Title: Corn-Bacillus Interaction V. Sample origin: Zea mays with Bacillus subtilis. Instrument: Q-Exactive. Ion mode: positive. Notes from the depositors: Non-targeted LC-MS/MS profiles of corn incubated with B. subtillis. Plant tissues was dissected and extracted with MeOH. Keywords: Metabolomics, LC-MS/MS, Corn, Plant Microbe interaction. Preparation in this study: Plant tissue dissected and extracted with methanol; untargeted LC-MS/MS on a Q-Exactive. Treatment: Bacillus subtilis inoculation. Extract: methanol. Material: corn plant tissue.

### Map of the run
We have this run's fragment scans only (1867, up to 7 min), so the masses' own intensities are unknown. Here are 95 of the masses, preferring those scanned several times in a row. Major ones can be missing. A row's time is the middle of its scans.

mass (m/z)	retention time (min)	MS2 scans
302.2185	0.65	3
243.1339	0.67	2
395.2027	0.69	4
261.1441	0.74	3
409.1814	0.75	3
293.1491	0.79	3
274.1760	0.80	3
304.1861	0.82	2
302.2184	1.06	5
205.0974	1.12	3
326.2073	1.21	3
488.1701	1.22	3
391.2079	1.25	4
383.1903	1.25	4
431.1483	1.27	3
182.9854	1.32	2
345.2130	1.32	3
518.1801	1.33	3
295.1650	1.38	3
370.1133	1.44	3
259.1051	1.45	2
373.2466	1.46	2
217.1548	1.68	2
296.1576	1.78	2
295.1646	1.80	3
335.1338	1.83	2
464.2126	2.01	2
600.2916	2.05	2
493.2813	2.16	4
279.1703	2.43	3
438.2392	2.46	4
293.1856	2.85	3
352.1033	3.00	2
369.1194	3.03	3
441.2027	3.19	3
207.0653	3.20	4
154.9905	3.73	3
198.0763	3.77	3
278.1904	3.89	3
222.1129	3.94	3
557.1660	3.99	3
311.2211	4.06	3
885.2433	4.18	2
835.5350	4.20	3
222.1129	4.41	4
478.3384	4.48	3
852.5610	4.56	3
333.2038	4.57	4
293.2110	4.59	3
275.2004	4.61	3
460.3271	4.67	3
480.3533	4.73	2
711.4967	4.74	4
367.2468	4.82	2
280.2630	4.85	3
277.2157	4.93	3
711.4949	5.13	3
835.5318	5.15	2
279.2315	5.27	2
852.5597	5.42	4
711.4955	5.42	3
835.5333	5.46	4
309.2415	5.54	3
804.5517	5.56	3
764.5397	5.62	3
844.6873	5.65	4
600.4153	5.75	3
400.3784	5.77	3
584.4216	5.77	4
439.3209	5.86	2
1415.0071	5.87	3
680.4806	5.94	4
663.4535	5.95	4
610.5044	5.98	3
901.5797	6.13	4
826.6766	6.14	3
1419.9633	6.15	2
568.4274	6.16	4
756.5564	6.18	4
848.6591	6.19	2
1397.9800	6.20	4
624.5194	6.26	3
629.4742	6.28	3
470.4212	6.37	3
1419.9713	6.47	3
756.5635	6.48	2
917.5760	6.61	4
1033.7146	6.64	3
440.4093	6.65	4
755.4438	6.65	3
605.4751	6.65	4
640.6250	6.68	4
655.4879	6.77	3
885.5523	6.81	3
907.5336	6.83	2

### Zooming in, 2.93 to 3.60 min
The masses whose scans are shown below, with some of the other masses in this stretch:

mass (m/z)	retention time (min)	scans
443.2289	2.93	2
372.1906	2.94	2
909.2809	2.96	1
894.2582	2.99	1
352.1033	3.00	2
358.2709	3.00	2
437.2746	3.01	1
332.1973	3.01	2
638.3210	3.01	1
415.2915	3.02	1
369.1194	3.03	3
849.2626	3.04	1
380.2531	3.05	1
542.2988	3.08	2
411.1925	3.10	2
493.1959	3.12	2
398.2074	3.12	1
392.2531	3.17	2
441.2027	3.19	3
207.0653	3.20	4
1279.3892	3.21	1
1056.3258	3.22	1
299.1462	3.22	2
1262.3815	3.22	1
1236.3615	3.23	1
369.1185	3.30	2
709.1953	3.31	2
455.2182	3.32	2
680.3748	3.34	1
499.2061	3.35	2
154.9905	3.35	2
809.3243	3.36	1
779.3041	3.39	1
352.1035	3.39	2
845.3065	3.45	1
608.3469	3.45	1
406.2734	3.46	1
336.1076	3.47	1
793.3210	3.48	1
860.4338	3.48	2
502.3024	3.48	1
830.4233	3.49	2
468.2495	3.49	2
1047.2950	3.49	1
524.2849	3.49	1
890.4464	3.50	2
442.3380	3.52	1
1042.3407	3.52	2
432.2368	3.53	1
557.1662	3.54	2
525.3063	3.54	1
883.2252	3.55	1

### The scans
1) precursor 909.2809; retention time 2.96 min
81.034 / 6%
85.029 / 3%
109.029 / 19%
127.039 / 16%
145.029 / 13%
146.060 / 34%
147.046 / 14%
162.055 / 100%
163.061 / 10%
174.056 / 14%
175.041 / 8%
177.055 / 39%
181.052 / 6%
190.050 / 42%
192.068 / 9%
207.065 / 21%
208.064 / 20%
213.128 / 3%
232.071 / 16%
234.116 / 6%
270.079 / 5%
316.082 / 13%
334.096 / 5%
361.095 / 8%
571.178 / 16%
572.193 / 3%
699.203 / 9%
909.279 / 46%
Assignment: Fragments with one fitting formula: 127.039 C6H7O3+, 109.029 C6H5O2+.

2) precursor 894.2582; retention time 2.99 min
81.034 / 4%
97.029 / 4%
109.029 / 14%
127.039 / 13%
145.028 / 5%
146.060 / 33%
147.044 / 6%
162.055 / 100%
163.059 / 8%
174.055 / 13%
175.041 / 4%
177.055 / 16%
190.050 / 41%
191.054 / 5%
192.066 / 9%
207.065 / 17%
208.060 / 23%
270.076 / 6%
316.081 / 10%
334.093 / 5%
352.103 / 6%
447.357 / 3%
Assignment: Fragments with one fitting formula: 127.039 C6H7O3+, 109.029 C6H5O2+.

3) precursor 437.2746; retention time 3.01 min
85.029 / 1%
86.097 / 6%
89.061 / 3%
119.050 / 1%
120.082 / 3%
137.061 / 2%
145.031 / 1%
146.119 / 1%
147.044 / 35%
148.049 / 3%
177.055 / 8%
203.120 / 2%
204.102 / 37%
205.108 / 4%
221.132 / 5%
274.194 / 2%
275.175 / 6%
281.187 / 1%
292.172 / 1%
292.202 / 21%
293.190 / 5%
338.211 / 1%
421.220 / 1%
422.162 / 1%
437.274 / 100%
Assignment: Fragments with one fitting formula: 89.061 C4H9O2+, 86.097 C5H12N+. Commonly read as 86.097 (leucine or isoleucine immonium), though other structures fit.

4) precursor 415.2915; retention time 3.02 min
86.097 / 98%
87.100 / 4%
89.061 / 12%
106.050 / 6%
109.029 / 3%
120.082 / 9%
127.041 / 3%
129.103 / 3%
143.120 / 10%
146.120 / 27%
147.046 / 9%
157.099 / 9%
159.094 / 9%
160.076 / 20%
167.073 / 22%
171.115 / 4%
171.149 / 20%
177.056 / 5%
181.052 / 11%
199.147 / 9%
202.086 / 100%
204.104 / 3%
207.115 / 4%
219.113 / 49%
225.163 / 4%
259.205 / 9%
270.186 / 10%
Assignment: Fragments with one fitting formula: 171.149 C9H19N2O+, 106.050 C3H8NO3+, 86.097 C5H12N+. Commonly read as 86.097 (leucine or isoleucine immonium), though other structures fit.

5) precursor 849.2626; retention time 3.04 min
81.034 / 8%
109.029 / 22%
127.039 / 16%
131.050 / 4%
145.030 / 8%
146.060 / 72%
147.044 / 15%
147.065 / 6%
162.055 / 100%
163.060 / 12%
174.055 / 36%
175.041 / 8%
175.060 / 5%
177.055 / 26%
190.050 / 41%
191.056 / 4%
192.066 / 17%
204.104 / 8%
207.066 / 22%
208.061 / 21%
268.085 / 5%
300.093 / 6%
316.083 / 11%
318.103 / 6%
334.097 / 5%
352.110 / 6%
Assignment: Fragments with one fitting formula: 127.039 C6H7O3+, 109.029 C6H5O2+.

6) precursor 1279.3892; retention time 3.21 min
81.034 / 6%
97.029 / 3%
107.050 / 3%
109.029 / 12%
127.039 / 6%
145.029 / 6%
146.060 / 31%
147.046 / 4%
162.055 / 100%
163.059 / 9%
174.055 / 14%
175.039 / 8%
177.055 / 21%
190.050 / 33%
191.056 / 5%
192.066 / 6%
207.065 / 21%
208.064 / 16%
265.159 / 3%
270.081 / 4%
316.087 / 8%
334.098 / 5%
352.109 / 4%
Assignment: Fragments with one fitting formula: 127.039 C6H7O3+, 109.029 C6H5O2+, 81.034 C5H5O+.

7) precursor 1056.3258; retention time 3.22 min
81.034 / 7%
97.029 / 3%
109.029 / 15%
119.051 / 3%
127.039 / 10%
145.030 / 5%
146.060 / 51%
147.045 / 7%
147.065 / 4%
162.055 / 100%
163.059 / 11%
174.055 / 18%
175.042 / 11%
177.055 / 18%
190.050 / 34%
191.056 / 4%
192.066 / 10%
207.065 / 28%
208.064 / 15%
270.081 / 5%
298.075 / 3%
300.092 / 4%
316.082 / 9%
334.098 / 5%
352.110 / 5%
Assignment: Fragments with one fitting formula: 127.039 C6H7O3+, 109.029 C6H5O2+, 81.034 C5H5O+.

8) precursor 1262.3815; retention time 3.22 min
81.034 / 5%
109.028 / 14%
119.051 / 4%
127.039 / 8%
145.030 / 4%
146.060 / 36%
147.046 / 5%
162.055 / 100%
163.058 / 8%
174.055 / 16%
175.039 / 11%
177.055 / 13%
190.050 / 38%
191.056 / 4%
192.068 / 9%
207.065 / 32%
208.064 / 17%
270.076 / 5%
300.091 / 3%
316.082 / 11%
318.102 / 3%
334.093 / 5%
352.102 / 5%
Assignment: Fragments with one fitting formula: 127.039 C6H7O3+, 109.028 C6H5O2+, 81.034 C5H5O+.

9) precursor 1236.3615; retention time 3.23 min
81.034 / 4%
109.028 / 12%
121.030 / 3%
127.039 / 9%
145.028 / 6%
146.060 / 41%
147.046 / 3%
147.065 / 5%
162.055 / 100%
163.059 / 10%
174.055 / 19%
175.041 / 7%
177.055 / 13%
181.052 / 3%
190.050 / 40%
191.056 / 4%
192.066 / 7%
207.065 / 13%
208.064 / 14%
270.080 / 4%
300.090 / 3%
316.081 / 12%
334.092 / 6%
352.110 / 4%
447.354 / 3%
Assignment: Fragments with one fitting formula: 127.039 C6H7O3+, 109.028 C6H5O2+.

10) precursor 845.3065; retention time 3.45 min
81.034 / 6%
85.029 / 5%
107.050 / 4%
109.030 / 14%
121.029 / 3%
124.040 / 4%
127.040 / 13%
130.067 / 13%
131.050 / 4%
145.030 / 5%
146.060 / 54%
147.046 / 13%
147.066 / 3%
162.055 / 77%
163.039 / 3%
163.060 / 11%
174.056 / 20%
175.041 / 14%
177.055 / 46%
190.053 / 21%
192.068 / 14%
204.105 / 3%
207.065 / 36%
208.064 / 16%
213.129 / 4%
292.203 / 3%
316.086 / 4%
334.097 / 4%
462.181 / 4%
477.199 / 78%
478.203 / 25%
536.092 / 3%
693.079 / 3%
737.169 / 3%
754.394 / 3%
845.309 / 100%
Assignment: Fragments with one fitting formula: 85.029 C4H5O2+, 81.034 C5H5O+.

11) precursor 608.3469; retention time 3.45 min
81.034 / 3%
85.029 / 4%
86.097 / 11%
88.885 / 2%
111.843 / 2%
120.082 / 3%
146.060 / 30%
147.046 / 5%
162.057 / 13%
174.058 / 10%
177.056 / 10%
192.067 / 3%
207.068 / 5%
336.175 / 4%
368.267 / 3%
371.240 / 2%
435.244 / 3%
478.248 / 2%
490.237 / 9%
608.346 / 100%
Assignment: Best ion formula, uncertain: C28H51N5NaO6S+. This ion alone may not settle the call. Estimated probability 0.63.
Peak formulas, by exact mass: 608.346: C28H51N5NaO6S+ precursor | 336.175: C17H26N3O2S+ | 174.058: C7H12NO2S+ | 146.060: C9H8NO+ | 120.082: C8H10N+ | 86.097: C5H12N+ | 85.029: C4H5O2+ | 81.034: C5H5O+

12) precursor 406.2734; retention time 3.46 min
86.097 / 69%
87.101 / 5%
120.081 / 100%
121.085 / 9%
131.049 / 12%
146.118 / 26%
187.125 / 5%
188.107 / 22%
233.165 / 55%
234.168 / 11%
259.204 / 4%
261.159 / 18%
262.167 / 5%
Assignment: Fragments with one fitting formula: 120.081 C8H10N+, 86.097 C5H12N+. Commonly read as 120.081 (phenylalanine immonium), 86.097 (leucine or isoleucine immonium), though other structures fit.

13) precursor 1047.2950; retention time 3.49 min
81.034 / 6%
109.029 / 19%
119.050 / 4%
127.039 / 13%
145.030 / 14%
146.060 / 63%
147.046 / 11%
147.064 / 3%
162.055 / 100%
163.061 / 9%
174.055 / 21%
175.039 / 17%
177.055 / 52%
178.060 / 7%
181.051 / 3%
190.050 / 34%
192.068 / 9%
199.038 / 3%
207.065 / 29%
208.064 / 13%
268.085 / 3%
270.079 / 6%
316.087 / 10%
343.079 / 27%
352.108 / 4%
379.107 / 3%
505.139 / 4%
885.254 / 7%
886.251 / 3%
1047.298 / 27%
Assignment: Best ion formula, uncertain: C46H56NaO26+. This ion alone may not settle the call. Much of the strong signal is not assigned to this ion.

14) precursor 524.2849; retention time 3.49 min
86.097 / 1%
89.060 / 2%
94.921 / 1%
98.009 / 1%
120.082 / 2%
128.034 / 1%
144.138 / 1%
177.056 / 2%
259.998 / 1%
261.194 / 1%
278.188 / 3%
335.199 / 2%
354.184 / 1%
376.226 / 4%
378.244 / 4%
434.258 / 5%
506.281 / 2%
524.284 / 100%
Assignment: Ion C26H39N5NaO5+, likely [M+Na]+ of C26H39N5O5; structure open. Estimated probability 0.90. Likely class: Polypeptides. This ion alone may not settle the call.
Peak formulas, by exact mass: 524.284: C26H39N5NaO5+ precursor | 335.199: C21H28NaO2+ | 261.194: C14H26N2NaO+ | 144.138: C8H18NO+ | 128.034: C5H6NO3+ | 120.082: C8H10N+ | 86.097: C5H12N+

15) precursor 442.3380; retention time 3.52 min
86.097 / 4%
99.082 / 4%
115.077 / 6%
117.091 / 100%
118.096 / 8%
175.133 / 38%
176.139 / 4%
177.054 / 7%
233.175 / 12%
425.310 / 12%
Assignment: Likely PPG (7), CC(O)COC(C)COC(C)COC(C)COC(C)COC(C)COC(C)CO (C21H44O8, [M+NH4]+). Estimated probability 0.75. Likely class: Organooxygen compounds.
Structure candidates for C21H44O8 [M+NH4]+, most likely first: PPG (7), CC(O)COC(C)COC(C)COC(C)COC(C)COC(C)COC(C)CO 0.75 | CC(O)COCC(C)OCC(C)OCC(C)OCC(C)OCC(C)OCC(C)O 0.04 | something else 0.21
Peak formulas, by exact mass: 425.310: C21H45O8+ (loss of NH3) | 233.175: C12H25O4+ | 175.133: C9H19O3+ | 117.091: C6H13O2+

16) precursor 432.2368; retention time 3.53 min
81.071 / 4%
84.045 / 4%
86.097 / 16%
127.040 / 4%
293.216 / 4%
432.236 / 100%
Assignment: Best ion formula, uncertain: C24H34NO6+. A better scan would help confirm this. Estimated probability 0.77.
Peak formulas, by exact mass: 432.236: C24H34NO6+ precursor | 86.097: C5H12N+ | 84.045: C4H6NO+ | 81.071: C6H9+

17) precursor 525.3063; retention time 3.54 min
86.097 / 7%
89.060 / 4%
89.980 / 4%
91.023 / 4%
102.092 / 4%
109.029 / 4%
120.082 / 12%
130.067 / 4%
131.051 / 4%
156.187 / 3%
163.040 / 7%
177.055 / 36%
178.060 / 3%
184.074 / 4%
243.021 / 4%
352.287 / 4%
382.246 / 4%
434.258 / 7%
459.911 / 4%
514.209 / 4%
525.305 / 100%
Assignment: Best ion formula, uncertain: C27H42N4NaO5+. This ion alone may not settle the call. Estimated probability 0.66.
Peak formulas, by exact mass: 525.305: C27H42N4NaO5+ precursor | 434.258: C27H34N2O3+• | 382.246: C21H33N3NaO2+ | 352.287: C24H36N2+• | 177.055: C10H9O3+ | 163.040: C10H6NNa+• | 120.082: C8H10N+ | 109.029: C6H5O2+ | 102.092: C5H12NO+ | 86.097: C5H12N+

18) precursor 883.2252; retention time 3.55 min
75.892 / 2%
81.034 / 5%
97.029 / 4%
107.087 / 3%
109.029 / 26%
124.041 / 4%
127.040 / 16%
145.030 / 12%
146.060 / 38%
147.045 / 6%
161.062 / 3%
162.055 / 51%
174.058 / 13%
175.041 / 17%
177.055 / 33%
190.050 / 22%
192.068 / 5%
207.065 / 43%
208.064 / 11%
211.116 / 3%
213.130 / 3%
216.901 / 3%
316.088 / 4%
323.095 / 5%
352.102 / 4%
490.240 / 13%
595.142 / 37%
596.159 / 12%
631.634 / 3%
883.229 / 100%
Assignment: Fragments with one fitting formula: 109.029 C6H5O2+, 81.034 C5H5O+.

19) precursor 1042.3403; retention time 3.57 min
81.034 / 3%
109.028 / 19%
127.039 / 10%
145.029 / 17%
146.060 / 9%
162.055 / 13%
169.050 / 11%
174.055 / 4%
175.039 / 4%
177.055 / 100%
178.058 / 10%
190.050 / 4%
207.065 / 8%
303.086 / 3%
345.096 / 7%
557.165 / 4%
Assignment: Ion C46H60NO26+, likely [M+NH4]+ of C46H56O26; structure open. Estimated probability 0.81. Likely class: Carboxylic acids and derivatives.
Peak formulas, by exact mass: 345.096: C18H17O7+ | 207.065: C11H11O4+ | 177.055: C10H9O3+ | 169.050: C8H9O4+ | 162.055: C9H8NO2+ | 145.029: C9H5O2+ | 127.039: C6H7O3+ | 109.028: C6H5O2+

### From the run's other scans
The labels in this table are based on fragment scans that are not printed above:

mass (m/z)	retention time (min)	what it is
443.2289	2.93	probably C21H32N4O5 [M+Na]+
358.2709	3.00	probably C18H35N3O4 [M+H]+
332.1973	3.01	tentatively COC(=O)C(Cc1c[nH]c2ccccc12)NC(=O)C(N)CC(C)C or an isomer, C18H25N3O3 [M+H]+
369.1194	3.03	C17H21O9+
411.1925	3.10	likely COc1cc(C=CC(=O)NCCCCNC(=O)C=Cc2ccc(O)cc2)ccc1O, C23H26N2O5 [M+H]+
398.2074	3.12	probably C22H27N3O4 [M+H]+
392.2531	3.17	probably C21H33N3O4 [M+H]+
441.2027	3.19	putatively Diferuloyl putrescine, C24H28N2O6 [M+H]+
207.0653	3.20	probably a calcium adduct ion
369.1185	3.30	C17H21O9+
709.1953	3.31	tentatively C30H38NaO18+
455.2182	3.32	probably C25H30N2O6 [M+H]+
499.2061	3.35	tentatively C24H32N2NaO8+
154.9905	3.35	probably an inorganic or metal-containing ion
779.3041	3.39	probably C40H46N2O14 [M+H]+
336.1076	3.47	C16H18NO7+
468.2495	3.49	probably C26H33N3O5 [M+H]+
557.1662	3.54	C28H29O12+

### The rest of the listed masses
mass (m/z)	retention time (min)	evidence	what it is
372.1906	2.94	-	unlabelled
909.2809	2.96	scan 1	unlabelled
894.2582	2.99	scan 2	unlabelled
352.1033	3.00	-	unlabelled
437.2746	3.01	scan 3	unlabelled
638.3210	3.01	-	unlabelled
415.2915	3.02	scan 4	unlabelled
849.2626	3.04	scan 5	unlabelled
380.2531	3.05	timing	probably [M+Na]+ of the molecule that gives 358.2709 (C18H35N3O4)
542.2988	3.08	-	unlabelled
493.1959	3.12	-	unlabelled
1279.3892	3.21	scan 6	unlabelled
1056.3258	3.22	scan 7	unlabelled
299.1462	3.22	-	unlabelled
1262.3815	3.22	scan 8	unlabelled
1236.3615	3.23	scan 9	unlabelled
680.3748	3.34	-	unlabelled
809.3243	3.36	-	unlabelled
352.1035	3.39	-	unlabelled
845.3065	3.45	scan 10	unlabelled
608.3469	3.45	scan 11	tentatively C28H51N5NaO6S+
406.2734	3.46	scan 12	unlabelled
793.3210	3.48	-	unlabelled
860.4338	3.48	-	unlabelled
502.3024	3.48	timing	probably [M+H]+ of the molecule that gives 524.2849 (C26H39N5O5)
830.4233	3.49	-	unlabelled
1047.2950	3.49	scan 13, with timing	probably [M+Na]+ of the molecule that gives 1042.3407 (C46H56O26)
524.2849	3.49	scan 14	probably C26H39N5O5 [M+Na]+
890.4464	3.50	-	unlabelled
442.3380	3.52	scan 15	likely PPG (7), C21H44O8 [M+NH4]+, usually a lab contaminant
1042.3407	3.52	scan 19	probably C46H56O26 [M+NH4]+
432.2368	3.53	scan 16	tentatively C24H34NO6+
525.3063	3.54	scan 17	tentatively C27H42N4NaO5+
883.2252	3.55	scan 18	unlabelled

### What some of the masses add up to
- At 3.00 min, 2 masses probably come from one molecule, C18H35N3O4: 358.2709 [M+H]+ and 380.2531 [M+Na]+.
- At 3.49 min, 2 masses probably come from one molecule, C26H39N5O5: 524.2849 [M+Na]+ and 502.3024 [M+H]+.
- At 3.52 min, 2 masses probably come from one molecule, C46H56O26: 1042.3407 [M+NH4]+ and 1047.2950 [M+Na]+.